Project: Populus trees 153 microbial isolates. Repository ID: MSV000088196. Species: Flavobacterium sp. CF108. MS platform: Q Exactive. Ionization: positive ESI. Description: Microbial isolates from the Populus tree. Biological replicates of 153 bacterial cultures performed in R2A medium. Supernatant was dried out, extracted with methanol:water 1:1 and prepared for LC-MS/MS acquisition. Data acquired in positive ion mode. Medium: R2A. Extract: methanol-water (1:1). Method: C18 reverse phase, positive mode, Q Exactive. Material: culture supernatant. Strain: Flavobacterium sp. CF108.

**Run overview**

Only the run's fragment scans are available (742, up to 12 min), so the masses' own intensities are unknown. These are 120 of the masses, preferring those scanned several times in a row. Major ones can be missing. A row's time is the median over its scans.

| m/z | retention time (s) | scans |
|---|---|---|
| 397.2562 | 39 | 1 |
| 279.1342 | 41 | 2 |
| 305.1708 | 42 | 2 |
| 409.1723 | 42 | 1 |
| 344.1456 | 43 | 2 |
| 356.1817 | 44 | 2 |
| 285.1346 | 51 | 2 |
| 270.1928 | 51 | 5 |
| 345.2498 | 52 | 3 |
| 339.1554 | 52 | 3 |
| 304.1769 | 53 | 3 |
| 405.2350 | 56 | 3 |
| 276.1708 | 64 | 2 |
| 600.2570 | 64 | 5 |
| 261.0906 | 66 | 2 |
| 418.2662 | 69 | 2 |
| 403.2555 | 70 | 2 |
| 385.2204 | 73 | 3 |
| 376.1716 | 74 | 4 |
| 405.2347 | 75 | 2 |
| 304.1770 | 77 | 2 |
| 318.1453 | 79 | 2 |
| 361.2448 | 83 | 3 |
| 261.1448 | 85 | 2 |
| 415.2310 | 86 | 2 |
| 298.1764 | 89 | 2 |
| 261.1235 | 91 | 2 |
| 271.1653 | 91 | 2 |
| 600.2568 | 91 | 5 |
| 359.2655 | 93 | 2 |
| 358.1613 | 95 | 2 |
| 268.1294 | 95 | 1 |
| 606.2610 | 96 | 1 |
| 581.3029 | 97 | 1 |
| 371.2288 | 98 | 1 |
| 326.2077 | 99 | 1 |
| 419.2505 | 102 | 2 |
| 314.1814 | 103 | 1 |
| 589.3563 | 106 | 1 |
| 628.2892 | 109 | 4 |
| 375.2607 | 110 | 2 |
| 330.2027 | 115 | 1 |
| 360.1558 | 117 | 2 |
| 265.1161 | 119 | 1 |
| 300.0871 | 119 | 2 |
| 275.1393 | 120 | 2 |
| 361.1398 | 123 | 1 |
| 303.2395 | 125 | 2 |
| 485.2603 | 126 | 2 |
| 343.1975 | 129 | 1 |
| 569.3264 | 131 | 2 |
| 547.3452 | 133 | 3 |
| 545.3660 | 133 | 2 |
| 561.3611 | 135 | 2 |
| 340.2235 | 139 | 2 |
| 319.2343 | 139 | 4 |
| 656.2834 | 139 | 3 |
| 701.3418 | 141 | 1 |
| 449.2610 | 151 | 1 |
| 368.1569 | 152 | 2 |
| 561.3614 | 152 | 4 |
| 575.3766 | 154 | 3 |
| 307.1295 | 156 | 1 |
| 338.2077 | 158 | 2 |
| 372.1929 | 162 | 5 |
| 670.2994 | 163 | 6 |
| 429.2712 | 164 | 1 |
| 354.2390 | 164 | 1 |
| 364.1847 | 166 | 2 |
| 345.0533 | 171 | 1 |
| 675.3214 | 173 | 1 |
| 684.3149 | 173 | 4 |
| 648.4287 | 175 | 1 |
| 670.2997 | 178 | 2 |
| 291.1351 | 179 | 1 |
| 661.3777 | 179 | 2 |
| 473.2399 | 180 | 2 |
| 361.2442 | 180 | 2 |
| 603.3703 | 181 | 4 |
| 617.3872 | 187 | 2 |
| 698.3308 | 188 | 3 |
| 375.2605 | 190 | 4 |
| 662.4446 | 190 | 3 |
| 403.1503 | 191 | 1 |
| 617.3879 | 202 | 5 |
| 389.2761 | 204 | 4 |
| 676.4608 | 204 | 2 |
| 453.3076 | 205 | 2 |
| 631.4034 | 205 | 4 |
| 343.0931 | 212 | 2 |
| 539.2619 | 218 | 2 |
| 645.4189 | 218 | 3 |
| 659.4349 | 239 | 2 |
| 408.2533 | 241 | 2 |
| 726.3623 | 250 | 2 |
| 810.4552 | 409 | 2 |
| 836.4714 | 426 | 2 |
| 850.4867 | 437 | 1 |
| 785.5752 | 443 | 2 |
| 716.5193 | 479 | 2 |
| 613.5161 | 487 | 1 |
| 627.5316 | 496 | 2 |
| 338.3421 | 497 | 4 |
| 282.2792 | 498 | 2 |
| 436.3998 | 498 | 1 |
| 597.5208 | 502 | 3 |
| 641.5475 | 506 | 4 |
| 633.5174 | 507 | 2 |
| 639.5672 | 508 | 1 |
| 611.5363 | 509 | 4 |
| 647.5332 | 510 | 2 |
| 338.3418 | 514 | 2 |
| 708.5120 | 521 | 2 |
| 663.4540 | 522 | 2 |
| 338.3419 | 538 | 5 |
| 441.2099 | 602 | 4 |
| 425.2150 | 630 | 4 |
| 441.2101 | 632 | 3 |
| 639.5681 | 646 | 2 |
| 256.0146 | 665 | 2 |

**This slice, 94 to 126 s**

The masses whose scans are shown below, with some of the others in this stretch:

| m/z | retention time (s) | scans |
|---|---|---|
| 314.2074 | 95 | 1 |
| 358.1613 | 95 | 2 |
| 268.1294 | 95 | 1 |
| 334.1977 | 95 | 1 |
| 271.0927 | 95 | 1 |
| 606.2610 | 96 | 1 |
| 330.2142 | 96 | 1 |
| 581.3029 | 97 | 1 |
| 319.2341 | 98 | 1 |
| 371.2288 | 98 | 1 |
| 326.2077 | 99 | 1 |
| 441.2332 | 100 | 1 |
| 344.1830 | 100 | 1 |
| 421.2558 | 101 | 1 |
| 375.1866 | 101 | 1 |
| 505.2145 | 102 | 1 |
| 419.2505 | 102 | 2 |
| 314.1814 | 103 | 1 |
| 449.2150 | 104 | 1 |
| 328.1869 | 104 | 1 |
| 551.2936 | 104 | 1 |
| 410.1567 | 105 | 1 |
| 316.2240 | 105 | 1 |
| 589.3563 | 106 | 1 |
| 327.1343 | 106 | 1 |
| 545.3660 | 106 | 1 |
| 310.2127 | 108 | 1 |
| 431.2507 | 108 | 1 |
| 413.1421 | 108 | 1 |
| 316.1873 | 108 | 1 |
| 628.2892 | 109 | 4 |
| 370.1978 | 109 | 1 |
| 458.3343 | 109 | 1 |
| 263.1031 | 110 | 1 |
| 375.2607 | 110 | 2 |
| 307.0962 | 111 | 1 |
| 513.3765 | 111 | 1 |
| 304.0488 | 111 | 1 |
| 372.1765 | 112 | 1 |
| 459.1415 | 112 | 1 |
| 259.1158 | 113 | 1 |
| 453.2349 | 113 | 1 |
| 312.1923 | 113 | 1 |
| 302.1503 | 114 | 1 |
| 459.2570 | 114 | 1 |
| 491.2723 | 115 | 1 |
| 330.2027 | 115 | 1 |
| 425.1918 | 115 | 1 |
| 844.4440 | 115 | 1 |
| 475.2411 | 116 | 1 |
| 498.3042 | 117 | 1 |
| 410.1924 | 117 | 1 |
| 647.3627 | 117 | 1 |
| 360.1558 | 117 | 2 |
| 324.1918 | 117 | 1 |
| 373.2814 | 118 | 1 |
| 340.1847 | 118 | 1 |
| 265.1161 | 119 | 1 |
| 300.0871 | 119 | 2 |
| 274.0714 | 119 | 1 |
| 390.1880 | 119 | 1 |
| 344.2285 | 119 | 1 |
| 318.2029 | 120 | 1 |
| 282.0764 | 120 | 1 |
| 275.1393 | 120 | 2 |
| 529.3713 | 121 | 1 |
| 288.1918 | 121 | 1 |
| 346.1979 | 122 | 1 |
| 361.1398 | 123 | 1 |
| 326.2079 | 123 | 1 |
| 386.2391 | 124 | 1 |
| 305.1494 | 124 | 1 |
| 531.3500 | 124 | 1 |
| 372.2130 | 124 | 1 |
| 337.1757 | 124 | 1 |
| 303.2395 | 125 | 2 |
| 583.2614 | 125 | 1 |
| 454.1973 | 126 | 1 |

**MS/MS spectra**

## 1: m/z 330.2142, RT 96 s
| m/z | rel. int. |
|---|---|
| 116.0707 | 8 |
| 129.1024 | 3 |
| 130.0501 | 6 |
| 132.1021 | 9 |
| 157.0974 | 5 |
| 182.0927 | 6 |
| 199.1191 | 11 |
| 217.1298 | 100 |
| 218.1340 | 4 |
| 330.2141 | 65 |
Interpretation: Tentative composition C14H28N5O4+.
Fragment ions:
  116.0707 C5H10NO2+
  130.0501 C5H8NO3+
  132.1021 C6H14NO2+
  157.0974 C7H13N2O2+
  182.0927 C8H12N3O2+
  199.1191 C8H15N4O2+
  217.1298 C8H17N4O3+
  330.2141 precursor

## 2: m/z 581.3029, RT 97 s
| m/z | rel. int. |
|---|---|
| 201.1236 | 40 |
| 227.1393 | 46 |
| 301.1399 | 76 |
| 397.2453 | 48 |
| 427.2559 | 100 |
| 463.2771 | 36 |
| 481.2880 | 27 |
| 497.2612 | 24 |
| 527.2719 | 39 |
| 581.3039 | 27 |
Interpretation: C24H45N4O12+; most likely C24H44N4O12 as [M+H]+. No structure assigned.
Candidates for C24H44N4O12 [M+H]+, with the chance of each:
  0.16 O=C(O)CCC(=O)N(O)CCCCCNC(=O)CCC(=O)N(O)CCCCCNCC1(O)OC(CO)C(O)C1O (in silico)
  0.84 none of these
Fragment ions:
  201.1236 C9H17N2O3+
  227.1393 C11H19N2O3+
  301.1399 C13H21N2O6+
  397.2453 C19H33N4O5+
  427.2559 C20H35N4O6+
  463.2771 C20H39N4O8+
  481.2880 C20H41N4O9+
  527.2719 C24H39N4O9+ loss of 3 H2O
  581.3039 precursor

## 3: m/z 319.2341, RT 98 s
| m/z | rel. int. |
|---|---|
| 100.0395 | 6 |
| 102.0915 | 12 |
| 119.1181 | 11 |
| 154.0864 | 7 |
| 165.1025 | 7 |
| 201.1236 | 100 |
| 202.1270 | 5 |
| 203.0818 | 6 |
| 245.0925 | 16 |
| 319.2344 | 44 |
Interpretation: Tentative composition C14H31N4O4+. May be an in-source fragment.
Fragment ions:
  100.0395 C4H6NO2+
  102.0915 C5H12NO+
  119.1181 C5H15N2O+
  154.0864 C8H12NO2+
  165.1025 C9H13N2O+
  201.1236 C9H17N2O3+
  319.2344 precursor

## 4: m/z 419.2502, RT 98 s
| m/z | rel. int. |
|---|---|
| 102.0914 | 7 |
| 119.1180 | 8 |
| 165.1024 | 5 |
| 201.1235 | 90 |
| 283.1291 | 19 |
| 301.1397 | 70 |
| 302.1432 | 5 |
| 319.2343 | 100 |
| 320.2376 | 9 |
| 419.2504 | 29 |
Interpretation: [M+H]+ of C18H34N4O7; best candidate, uncertain: bisucaberin B, NCCCCCN(O)C(=O)CCC(=O)NCCCCCN(O)C(=O)CCC(=O)O. Likely class: Fatty Acyls.
Candidates for C18H34N4O7 [M+H]+, with the chance of each:
  0.60 bisucaberin B, NCCCCCN(O)C(=O)CCC(=O)NCCCCCN(O)C(=O)CCC(=O)O
  0.40 none of these
Fragment ions:
  102.0914 C5H12NO+
  119.1180 C5H15N2O+
  165.1024 C9H13N2O+
  201.1235 C9H17N2O3+
  301.1397 C13H21N2O6+
  319.2343 C14H31N4O4+
  419.2504 precursor

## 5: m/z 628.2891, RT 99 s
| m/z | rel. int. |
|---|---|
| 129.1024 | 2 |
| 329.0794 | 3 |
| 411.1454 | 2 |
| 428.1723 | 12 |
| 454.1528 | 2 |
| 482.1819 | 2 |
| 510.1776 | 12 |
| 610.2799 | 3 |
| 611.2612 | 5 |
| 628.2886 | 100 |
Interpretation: Best formula C30H38FN7O7 as [M+H]+; not identified further.
Fragment ions:
  129.1024 C6H13N2O+
  428.1723 C21H23FN5O4+
  454.1528 C22H21FN5O5+
  482.1819 C27H24N5O4+
  510.1776 C25H25FN5O6+
  610.2799 C30H37FN7O6+ loss of H2O
  611.2612 C30H36FN6O7+ loss of NH3
  628.2886 precursor

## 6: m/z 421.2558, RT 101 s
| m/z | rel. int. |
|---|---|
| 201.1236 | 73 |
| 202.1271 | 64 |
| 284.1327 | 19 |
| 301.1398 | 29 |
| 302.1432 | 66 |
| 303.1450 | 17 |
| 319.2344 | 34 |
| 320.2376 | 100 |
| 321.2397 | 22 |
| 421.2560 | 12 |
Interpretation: Unknown.

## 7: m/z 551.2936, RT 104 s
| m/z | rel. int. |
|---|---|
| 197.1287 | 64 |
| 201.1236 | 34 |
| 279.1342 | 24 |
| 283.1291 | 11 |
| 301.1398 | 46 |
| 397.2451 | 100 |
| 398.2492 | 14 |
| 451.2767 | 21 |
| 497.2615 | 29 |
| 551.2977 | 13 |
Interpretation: C23H43N4O11+; most likely C23H42N4O11 as [M+H]+. No structure assigned.
Fragment ions:
  197.1287 C10H17N2O2+
  201.1236 C9H17N2O3+
  279.1342 C14H19N2O4+
  283.1291 C13H19N2O5+
  301.1398 C13H21N2O6+
  397.2451 C19H33N4O5+
  451.2767 C19H39N4O8+
  497.2615 C23H37N4O8+ loss of 3 H2O
  551.2977 precursor

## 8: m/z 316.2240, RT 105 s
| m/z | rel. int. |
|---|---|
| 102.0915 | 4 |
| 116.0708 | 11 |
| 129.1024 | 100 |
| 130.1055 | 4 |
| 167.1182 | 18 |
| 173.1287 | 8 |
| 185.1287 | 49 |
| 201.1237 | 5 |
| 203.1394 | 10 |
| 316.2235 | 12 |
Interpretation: C15H30N3O4+; most likely C15H29N3O4 as [M+H]+. No structure assigned.
Fragment ions:
  116.0708 C5H10NO2+
  129.1024 C6H13N2O+
  167.1182 C9H15N2O+
  173.1287 C8H17N2O2+
  185.1287 C9H17N2O2+
  201.1237 C9H17N2O3+
  203.1394 C9H19N2O3+
  316.2235 precursor

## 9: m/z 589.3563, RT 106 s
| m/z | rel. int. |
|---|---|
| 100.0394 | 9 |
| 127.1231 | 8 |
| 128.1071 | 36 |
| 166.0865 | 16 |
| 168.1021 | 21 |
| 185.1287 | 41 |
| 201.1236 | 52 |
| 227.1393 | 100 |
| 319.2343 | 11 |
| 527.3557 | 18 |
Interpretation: Tentative composition C26H49N6O9+.
Fragment ions:
  100.0394 C4H6NO2+
  127.1231 C7H15N2+
  128.1071 C7H14NO+
  166.0865 C9H12NO2+
  168.1021 C9H14NO2+
  185.1287 C9H17N2O2+
  201.1236 C9H17N2O3+
  227.1393 C11H19N2O3+
  319.2343 C14H31N4O4+
  527.3557 C25H47N6O6+ loss of CH2O3

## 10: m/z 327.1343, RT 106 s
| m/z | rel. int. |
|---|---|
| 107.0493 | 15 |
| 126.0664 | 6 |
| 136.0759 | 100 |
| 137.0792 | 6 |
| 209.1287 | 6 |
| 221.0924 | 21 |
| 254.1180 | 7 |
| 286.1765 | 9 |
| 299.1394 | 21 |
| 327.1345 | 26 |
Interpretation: Tentatively O=C1NC(Cc2ccc(O)cc2)C(=O)NC1Cc1ccc(O)cc1 or a related isomer (C18H18N2O4, [M+H]+).
Fragment ions:
  107.0493 C7H7O+
  136.0759 C8H10NO+
  221.0924 C11H13N2O3+
  254.1180 C16H16NO2+ loss of C2H3NO2
  299.1394 C17H19N2O3+ loss of CO
  327.1345 precursor

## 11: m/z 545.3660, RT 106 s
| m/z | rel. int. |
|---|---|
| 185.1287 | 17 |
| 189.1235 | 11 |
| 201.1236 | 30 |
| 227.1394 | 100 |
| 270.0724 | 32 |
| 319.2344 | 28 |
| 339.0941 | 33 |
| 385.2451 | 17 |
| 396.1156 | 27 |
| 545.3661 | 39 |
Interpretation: Tentatively CC(=O)NCCCCCNC(=O)CCC(=O)N(O)CCCCCNC(=O)CCC(=O)N(O)CCCCCN or a related isomer (C25H48N6O7, [M+H]+). Likely class: Fatty Acyls.
Candidates for C25H48N6O7 [M+H]+, with the chance of each:
  0.37 CC(=O)NCCCCCNC(=O)CCC(=O)N(O)CCCCCNC(=O)CCC(=O)N(O)CCCCCN
  0.04 CC(=O)N(O)CCCCCNC(=O)CCC(=O)NCCCCCNC(=O)CCC(=O)N(O)CCCCCN
  0.59 none of these
Fragment ions:
  185.1287 C9H17N2O2+
  189.1235 C8H17N2O3+
  201.1236 C9H17N2O3+
  227.1394 C11H19N2O3+
  270.0724 C10H12N3O6+
  319.2344 C14H31N4O4+
  385.2451 C18H33N4O5+
  545.3661 precursor

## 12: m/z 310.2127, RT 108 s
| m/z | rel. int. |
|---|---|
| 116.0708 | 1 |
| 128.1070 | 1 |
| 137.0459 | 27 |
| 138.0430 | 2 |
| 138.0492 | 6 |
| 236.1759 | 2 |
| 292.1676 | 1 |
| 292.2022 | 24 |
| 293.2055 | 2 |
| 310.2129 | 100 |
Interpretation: Ion formula C16H28N3O3+; adduct and structure open.

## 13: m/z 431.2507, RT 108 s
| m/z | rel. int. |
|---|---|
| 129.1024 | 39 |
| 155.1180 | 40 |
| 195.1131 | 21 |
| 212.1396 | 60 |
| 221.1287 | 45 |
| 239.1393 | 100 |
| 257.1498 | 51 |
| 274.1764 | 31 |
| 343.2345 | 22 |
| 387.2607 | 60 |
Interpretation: C19H35N4O7+; most likely C19H34N4O7 as [M+H]+. No structure assigned. A better scan would help confirm this.
Fragment ions:
  129.1024 C6H13N2O+
  155.1180 C8H15N2O+
  195.1131 C10H15N2O2+
  212.1396 C10H18N3O2+
  221.1287 C12H17N2O2+
  239.1393 C12H19N2O3+
  257.1498 C12H21N2O4+
  274.1764 C12H24N3O4+
  343.2345 C16H31N4O4+ loss of C3H4O3
  387.2607 C18H35N4O5+ loss of CO2

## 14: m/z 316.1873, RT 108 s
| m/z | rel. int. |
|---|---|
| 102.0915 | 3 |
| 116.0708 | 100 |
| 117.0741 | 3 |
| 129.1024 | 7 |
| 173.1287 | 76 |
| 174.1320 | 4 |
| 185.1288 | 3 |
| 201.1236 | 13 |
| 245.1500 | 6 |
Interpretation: C14H26N3O5+; most likely C14H25N3O5 as [M+H]+. No structure assigned. Likely class: Carboxylic acids and derivatives.
Candidates for C14H25N3O5 [M+H]+, with the chance of each:
  0.29 Thr-Val-Pro, CC(C)C(NC(=O)C(N)C(C)O)C(=O)N1CCCC1C(=O)O
  0.05 Val-Thr-Pro, CC(C)C(N)C(=O)NC(C(=O)N1CCCC1C(=O)O)C(C)O
  0.04 Leu-Ser-Pro, CC(C)CC(N)C(=O)NC(CO)C(=O)N1CCCC1C(=O)O
  0.04 Ser-Leu-Pro, CC(C)CC(NC(=O)C(N)CO)C(=O)N1CCCC1C(=O)O
  0.58 none of these
Fragment ions:
  116.0708 C5H10NO2+
  129.1024 C6H13N2O+
  173.1287 C8H17N2O2+
  201.1236 C9H17N2O3+
  245.1500 C11H21N2O4+ loss of C3H5NO

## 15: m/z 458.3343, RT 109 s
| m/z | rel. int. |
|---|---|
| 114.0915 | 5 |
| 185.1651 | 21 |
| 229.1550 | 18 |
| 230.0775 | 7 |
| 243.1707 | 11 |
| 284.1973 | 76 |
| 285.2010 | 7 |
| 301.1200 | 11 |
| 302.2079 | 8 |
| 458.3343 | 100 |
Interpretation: Low-mass fragments fit 114.0915 C6H12NO+.

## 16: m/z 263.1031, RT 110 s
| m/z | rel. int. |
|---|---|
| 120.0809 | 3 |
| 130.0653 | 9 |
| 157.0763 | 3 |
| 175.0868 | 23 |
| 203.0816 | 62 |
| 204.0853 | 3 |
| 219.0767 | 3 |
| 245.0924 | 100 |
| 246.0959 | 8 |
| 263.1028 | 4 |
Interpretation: Tentatively O=C(O)CC1NC(=O)C(Cc2ccccc2)NC1=O or a related isomer (C13H14N2O4, [M+H]+). Likely class: Carboxylic acids and derivatives.
Fragment ions:
  130.0653 C9H8N+
  175.0868 C10H11N2O+ loss of C3H4O3
  203.0816 C11H11N2O2+ loss of C2H4O2
  245.0924 C13H13N2O3+ loss of H2O
  263.1028 precursor

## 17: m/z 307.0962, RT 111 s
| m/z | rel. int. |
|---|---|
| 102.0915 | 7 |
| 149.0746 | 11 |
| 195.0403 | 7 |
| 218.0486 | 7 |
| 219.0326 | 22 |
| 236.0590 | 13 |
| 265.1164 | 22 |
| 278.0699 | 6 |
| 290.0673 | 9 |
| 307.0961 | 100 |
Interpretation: Low-mass fragments fit 102.0915 C5H12NO+.

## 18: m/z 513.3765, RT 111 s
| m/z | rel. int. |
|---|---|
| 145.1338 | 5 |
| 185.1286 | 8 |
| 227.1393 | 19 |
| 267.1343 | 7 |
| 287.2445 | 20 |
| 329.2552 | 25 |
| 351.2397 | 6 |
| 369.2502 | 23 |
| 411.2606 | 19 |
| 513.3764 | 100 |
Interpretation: [M+H]+ of C25H48N6O5; best candidate, uncertain: CC(=O)NCCCCCNC(=O)CCC(=O)NCCCCCNC(=O)CCC(=O)NCCCCCN. Likely class: Carboxylic acids and derivatives.
Candidates for C25H48N6O5 [M+H]+, with the chance of each:
  0.57 CC(=O)NCCCCCNC(=O)CCC(=O)NCCCCCNC(=O)CCC(=O)NCCCCCN
  0.43 none of these
Fragment ions:
  145.1338 C7H17N2O+
  185.1286 C9H17N2O2+
  227.1393 C11H19N2O3+
  267.1343 C13H19N2O4+
  287.2445 C14H31N4O2+
  329.2552 C16H33N4O3+
  351.2397 C18H31N4O3+
  369.2502 C18H33N4O4+
  411.2606 C20H35N4O5+
  513.3764 precursor

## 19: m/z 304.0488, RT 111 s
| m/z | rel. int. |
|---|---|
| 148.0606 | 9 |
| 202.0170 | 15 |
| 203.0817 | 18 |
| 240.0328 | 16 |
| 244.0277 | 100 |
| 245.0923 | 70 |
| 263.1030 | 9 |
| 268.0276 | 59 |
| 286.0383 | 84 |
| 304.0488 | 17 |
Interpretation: C11H14NO7S+; most likely C11H13NO7S as [M+H]+. No structure assigned.
Fragment ions:
  148.0606 C5H10NO4+
  202.0170 C7H8NO4S+
  240.0328 C10H10NO4S+ loss of CH2O2 + H2O
  244.0277 C9H10NO5S+ loss of C2H4O2
  268.0276 C11H10NO5S+ loss of 2 H2O
  286.0383 C11H12NO6S+ loss of H2O
  304.0488 precursor

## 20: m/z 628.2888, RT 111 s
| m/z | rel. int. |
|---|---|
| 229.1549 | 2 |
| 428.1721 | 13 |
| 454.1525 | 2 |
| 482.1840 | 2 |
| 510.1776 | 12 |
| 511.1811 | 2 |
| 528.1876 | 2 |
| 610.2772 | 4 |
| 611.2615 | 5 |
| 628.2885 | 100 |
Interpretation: Precursor loses NH3 to 611.2615, H2O to 610.2772.

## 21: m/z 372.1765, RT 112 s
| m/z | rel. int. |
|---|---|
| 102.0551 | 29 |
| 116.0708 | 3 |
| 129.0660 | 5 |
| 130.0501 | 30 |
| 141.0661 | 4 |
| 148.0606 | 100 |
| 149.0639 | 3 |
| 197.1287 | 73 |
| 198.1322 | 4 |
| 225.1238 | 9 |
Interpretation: C16H26N3O7+; most likely C16H25N3O7 as [M+H]+. No structure assigned. Likely class: Polypeptides.
Candidates for C16H25N3O7 [M+H]+, with the chance of each:
  0.11 CC(C)CC(NC(=O)C1CCC(=O)N1)C(=O)NC(CCC(=O)O)C(=O)O (in silico)
  0.03 CCC(C)C(NC(=O)C1CCC(=O)N1)C(=O)NC(CCC(=O)O)C(=O)O (in silico)
  0.86 none of these
Fragment ions:
  102.0551 C4H8NO2+
  129.0660 C5H9N2O2+
  130.0501 C5H8NO3+
  141.0661 C6H9N2O2+
  148.0606 C5H10NO4+
  197.1287 C10H17N2O2+
  225.1238 C11H17N2O3+

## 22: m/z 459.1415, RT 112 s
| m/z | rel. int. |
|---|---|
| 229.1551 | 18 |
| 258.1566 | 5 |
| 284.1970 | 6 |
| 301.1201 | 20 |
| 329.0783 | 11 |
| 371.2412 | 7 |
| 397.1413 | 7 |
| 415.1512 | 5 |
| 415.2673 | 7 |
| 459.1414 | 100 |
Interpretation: Precursor loses CO2 to 415.1512.

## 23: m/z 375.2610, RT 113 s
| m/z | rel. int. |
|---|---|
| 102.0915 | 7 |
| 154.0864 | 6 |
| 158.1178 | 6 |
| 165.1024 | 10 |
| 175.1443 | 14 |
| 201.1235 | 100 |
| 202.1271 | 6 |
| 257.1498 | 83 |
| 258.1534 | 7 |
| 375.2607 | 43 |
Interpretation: C17H35N4O5+; most likely C17H34N4O5 as [M+H]+. No structure assigned.
Candidates for C17H34N4O5 [M+H]+, with the chance of each:
  0.19 CCC(=O)N(O)CCCCCNC(=O)CCC(=O)N(O)CCCCCN (in silico)
  0.81 none of these
Fragment ions:
  102.0915 C5H12NO+
  154.0864 C8H12NO2+
  158.1178 C8H16NO2+
  165.1024 C9H13N2O+
  175.1443 C8H19N2O2+
  201.1235 C9H17N2O3+
  257.1498 C12H21N2O4+
  375.2607 precursor

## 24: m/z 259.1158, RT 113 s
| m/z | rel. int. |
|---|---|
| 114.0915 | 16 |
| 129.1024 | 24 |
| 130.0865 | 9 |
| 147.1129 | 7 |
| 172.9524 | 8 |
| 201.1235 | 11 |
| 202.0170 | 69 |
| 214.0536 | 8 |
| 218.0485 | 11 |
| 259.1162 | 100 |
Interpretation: Low-mass fragments fit 147.1129 C6H15N2O2+, 130.0865 C6H12NO2+, 129.1024 C6H13N2O+, 114.0915 C6H12NO+.

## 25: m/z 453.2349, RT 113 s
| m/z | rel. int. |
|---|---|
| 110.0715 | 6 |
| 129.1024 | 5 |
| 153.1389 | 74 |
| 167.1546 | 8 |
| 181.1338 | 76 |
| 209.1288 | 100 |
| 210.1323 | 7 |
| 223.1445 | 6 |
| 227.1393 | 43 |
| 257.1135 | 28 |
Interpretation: C21H33N4O7+; most likely C21H32N4O7 as [M+H]+. No structure assigned.
Fragment ions:
  110.0715 C5H8N3+
  129.1024 C6H13N2O+
  153.1389 C9H17N2+
  167.1546 C10H19N2+
  181.1338 C10H17N2O+
  209.1288 C11H17N2O2+
  223.1445 C12H19N2O2+
  227.1393 C11H19N2O3+
  257.1135 C11H17N2O5+

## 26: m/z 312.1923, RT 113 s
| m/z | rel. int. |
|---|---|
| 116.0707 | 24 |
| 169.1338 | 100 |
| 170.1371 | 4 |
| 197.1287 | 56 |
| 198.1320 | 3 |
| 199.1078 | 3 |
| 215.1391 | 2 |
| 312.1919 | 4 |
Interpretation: Tentatively Pro-Val-Pro, CC(C)C(NC(=O)C1CCCN1)C(=O)N1CCCC1C(=O)O or a related isomer (C15H25N3O4, [M+H]+). Likely class: Carboxylic acids and derivatives.
Candidates for C15H25N3O4 [M+H]+, with the chance of each:
  0.30 Pro-Val-Pro, CC(C)C(NC(=O)C1CCCN1)C(=O)N1CCCC1C(=O)O
  0.11 Val-pro-pro, CC(C)C(N)C(=O)N1CCCC1C(=O)N1CCCC1C(=O)O
  0.59 none of these
Fragment ions:
  116.0707 C5H10NO2+
  169.1338 C9H17N2O+
  197.1287 C10H17N2O2+
  312.1919 precursor

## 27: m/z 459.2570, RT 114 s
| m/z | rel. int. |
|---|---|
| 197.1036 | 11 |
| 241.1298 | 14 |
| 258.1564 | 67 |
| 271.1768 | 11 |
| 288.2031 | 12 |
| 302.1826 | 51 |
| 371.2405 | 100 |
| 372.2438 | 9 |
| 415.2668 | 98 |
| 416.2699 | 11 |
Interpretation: Precursor loses CO2 to 415.2668.

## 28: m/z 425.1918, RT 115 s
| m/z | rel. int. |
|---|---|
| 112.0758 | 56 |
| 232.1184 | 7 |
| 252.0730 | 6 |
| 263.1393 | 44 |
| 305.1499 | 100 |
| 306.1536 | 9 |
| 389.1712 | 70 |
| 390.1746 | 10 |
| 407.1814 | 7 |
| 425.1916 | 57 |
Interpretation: C20H29N2O8+; most likely C20H28N2O8 as [M+H]+. No structure assigned. Likely class: Carboxylic acids and derivatives.
Fragment ions:
  112.0758 C6H10NO+
  232.1184 C10H18NO5+
  263.1393 C14H19N2O3+
  305.1499 C16H21N2O4+
  389.1712 C20H25N2O6+ loss of 2 H2O
  407.1814 C20H27N2O7+ loss of H2O
  425.1916 precursor

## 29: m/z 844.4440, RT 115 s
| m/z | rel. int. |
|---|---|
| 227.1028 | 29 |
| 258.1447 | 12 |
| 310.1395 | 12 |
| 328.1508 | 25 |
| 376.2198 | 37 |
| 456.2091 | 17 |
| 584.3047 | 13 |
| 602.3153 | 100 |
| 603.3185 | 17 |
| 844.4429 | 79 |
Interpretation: Tentative composition C36H62N9O14+.
Fragment ions:
  227.1028 C10H15N2O4+
  258.1447 C11H20N3O4+
  310.1395 C14H20N3O5+
  328.1508 C14H22N3O6+
  844.4429 precursor

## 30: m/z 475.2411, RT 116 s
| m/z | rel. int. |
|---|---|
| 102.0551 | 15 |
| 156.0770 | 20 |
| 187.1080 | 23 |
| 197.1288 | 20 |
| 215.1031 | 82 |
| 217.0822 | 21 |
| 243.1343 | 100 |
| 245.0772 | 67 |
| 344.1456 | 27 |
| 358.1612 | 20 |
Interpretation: C20H35N4O9+; most likely C20H34N4O9 as [M+H]+. No structure assigned. Likely class: Polypeptides.
Fragment ions:
  102.0551 C4H8NO2+
  156.0770 C6H10N3O2+
  187.1080 C8H15N2O3+
  197.1288 C10H17N2O2+
  215.1031 C9H15N2O4+
  217.0822 C8H13N2O5+
  243.1343 C11H19N2O4+
  245.0772 C9H13N2O6+
  344.1456 C14H22N3O7+
  358.1612 C15H24N3O7+

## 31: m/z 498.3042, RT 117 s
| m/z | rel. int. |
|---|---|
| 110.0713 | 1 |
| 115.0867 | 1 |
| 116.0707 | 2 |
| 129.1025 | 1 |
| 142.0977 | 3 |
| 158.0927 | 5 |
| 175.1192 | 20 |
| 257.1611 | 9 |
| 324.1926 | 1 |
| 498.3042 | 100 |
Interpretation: Tentative composition C22H40N7O6+. Another ion of the same compound would help confirm this.
Fragment ions:
  110.0713 C5H8N3+
  115.0867 C5H11N2O+
  116.0707 C5H10NO2+
  129.1025 C6H13N2O+
  142.0977 C6H12N3O+
  158.0927 C6H12N3O2+
  175.1192 C6H15N4O2+
  257.1611 C11H21N4O3+
  324.1926 C16H26N3O4+
  498.3042 precursor

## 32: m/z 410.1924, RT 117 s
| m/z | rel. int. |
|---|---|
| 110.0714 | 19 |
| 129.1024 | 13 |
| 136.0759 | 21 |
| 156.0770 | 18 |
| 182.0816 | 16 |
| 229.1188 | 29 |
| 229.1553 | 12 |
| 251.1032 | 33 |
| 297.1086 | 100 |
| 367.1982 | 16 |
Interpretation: Tentatively Ile-Asp-Tyr, CCC(C)C(N)C(=O)NC(CC(=O)O)C(=O)NC(Cc1ccc(O)cc1)C(=O)O or a related isomer (C19H27N3O7, [M+H]+).
Fragment ions:
  110.0714 C5H8N3+
  129.1024 C6H13N2O+
  136.0759 C8H10NO+
  156.0770 C6H10N3O2+
  182.0816 C9H12NO3+
  229.1188 C10H17N2O4+
  229.1553 C11H21N2O3+
  251.1032 C12H15N2O4+
  297.1086 C13H17N2O6+

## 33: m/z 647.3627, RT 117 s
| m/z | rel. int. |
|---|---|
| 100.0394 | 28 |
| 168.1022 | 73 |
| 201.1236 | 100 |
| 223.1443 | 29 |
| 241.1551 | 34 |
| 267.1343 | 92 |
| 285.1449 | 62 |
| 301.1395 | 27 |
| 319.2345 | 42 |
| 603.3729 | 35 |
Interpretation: Tentative composition C28H51N6O11+.
Fragment ions:
  100.0394 C4H6NO2+
  168.1022 C9H14NO2+
  201.1236 C9H17N2O3+
  223.1443 C12H19N2O2+
  241.1551 C12H21N2O3+
  267.1343 C13H19N2O4+
  285.1449 C13H21N2O5+
  301.1395 C13H21N2O6+
  319.2345 C14H31N4O4+
  603.3729 C27H51N6O9+ loss of CO2

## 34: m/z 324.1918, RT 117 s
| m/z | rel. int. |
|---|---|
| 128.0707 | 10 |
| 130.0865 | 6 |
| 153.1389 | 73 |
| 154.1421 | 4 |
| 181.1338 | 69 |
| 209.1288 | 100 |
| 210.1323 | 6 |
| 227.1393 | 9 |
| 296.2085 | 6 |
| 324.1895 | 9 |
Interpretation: C16H26N3O4+; most likely C16H25N3O4 as [M+H]+. No structure assigned. Likely class: Carboxylic acids and derivatives.
Fragment ions:
  128.0707 C6H10NO2+
  130.0865 C6H12NO2+
  153.1389 C9H17N2+
  181.1338 C10H17N2O+
  209.1288 C11H17N2O2+
  227.1393 C11H19N2O3+ loss of C5H7NO
  324.1895 precursor

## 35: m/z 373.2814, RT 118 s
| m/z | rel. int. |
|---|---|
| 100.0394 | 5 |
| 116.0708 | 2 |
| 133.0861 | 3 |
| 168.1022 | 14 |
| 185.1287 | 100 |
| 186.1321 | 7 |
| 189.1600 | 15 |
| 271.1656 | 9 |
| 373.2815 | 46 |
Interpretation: Tentatively Lys-Ile-Leu, CCC(C)C(NC(=O)C(N)CCCCN)C(=O)NC(CC(C)C)C(=O)O or a related isomer (C18H36N4O4, [M+H]+). Likely class: Polypeptides. A better scan would help confirm this.
Fragment ions:
  100.0394 C4H6NO2+
  168.1022 C9H14NO2+
  185.1287 C9H17N2O2+
  189.1600 C9H21N2O2+
  271.1656 C13H23N2O4+
  373.2815 precursor

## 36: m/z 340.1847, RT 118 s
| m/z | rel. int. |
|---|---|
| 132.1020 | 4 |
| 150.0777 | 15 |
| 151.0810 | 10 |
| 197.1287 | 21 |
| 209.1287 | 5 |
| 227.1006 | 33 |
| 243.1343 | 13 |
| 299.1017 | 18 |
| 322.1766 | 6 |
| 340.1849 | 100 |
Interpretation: Tentative composition C14H27N3NaO5+. A better scan would help confirm this.
Fragment ions:
  132.1020 C6H14NO2+
  197.1287 C10H17N2O2+
  209.1287 C11H17N2O2+
  227.1006 C8H16N2NaO4+
  243.1343 C11H19N2O4+ loss of C3H8NNaO
  340.1849 precursor

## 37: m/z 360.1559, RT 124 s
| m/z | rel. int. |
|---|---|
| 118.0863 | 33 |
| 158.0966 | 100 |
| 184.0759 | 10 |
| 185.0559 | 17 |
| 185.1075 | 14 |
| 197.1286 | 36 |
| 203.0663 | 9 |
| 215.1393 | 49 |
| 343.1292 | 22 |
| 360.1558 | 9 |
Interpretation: C18H22N3O5+; most likely C18H21N3O5 as [M+H]+. No structure assigned.
Candidates for C18H21N3O5 [M+H]+, with the chance of each:
  0.17 CC1NC(C(=O)NC(CCC(=O)O)C(=O)O)Cc2c1[nH]c1ccccc21 (in silico)
  0.83 none of these
Fragment ions:
  118.0863 C5H12NO2+
  158.0966 C11H12N+
  184.0759 C12H10NO+
  185.0559 C7H9N2O4+
  185.1075 C12H13N2+
  197.1286 C10H17N2O2+
  203.0663 C7H11N2O5+
  343.1292 C18H19N2O5+ loss of NH3
  360.1558 precursor

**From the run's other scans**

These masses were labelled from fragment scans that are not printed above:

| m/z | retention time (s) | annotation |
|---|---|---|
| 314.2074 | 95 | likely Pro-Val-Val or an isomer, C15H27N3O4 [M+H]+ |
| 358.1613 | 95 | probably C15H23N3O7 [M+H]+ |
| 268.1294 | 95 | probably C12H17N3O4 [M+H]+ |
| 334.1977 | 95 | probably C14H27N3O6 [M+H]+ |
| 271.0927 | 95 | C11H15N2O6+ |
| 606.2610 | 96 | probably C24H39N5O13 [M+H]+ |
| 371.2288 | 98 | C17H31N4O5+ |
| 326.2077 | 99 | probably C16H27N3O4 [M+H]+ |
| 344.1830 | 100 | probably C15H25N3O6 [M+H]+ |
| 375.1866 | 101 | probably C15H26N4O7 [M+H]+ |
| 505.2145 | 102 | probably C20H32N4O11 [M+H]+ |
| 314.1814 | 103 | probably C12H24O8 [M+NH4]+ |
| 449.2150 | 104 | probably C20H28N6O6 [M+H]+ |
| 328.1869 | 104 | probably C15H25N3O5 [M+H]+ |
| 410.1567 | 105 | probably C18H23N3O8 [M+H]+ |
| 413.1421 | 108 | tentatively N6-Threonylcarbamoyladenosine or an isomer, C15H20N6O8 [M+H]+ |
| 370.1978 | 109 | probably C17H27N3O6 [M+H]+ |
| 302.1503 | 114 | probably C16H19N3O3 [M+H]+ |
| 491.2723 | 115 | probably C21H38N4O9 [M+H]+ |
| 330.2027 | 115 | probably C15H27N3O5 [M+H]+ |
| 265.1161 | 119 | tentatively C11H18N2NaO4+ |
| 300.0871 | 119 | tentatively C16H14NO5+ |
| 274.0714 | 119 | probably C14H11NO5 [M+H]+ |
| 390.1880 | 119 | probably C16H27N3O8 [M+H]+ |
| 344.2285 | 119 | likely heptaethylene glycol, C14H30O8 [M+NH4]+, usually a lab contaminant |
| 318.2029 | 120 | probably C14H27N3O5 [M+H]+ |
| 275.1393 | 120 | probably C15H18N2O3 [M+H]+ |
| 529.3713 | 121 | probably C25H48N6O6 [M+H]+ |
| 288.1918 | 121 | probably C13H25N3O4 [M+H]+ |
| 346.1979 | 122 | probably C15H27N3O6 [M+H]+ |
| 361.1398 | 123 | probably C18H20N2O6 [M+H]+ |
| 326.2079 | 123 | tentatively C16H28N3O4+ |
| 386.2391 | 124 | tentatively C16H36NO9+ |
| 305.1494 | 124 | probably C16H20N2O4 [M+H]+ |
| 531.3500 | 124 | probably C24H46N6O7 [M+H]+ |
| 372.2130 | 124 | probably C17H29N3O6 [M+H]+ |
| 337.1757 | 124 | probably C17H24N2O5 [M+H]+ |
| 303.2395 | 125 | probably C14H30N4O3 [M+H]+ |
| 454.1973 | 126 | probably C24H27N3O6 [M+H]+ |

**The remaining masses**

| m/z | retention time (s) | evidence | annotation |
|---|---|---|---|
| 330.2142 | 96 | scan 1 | tentatively C14H28N5O4+ |
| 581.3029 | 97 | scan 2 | probably C24H44N4O12 [M+H]+ |
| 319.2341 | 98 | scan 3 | tentatively C14H31N4O4+ |
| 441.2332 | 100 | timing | probably [M+Na]+ of the molecule that gives 419.2505 (tentatively bisucaberin B) |
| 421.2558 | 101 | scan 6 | unknown |
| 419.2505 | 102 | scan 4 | tentatively bisucaberin B, C18H34N4O7 [M+H]+ |
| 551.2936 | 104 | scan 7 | probably C23H42N4O11 [M+H]+ |
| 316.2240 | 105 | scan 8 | probably C15H29N3O4 [M+H]+ |
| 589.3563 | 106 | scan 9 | tentatively C26H49N6O9+ |
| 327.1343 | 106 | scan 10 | tentatively O=C1NC(Cc2ccc(O)cc2)C(=O)NC1Cc1ccc(O)cc1 or an isomer, C18H18N2O4 [M+H]+ |
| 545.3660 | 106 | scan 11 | tentatively CC(=O)NCCCCCNC(=O)CCC(=O)N(O)CCCCCNC(=O)CCC(=O)N(O)CCCCCN or an isomer, C25H48N6O7 [M+H]+ |
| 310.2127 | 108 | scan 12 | probably C16H28N3O3+ |
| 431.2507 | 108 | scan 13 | probably C19H34N4O7 [M+H]+ |
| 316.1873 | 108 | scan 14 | probably C14H25N3O5 [M+H]+ |
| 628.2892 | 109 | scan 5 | probably C30H38FN7O7 [M+H]+ |
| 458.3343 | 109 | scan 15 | unknown |
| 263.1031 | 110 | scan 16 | tentatively O=C(O)CC1NC(=O)C(Cc2ccccc2)NC1=O or an isomer, C13H14N2O4 [M+H]+ |
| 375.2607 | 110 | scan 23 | probably C17H34N4O5 [M+H]+ |
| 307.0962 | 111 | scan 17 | unknown |
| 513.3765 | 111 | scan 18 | tentatively CC(=O)NCCCCCNC(=O)CCC(=O)NCCCCCNC(=O)CCC(=O)NCCCCCN, C25H48N6O5 [M+H]+, usually a lab contaminant |
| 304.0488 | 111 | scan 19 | probably C11H13NO7S [M+H]+ |
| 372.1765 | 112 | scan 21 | probably C16H25N3O7 [M+H]+ |
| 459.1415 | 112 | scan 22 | unknown |
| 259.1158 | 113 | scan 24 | unknown |
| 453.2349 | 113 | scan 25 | probably C21H32N4O7 [M+H]+ |
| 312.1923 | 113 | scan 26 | tentatively Pro-Val-Pro or an isomer, C15H25N3O4 [M+H]+ |
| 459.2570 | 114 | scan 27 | unknown |
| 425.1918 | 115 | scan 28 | probably C20H28N2O8 [M+H]+ |
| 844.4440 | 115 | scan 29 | tentatively C36H62N9O14+ |
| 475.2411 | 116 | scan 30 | probably C20H34N4O9 [M+H]+ |
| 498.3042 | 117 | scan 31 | tentatively C22H40N7O6+ |
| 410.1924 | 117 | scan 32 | tentatively Ile-Asp-Tyr or an isomer, C19H27N3O7 [M+H]+ |
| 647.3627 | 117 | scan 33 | tentatively C28H51N6O11+ |
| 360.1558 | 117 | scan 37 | probably C18H21N3O5 [M+H]+ |
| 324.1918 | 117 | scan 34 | probably C16H25N3O4 [M+H]+ |
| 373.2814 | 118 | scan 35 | tentatively Lys-Ile-Leu or an isomer, C18H36N4O4 [M+H]+ |
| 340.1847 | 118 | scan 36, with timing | probably [M+Na]+ of the molecule that gives 318.2029 (C14H27N3O5) |
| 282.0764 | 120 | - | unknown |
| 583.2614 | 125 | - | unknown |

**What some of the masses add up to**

- At 102 s, 2 masses probably come from one molecule, tentatively bisucaberin B (C18H34N4O7): 419.2505 [M+H]+ and 441.2332 [M+Na]+.
- At 120 s, 2 masses probably come from one molecule, C14H27N3O5: 318.2029 [M+H]+ and 340.1847 [M+Na]+.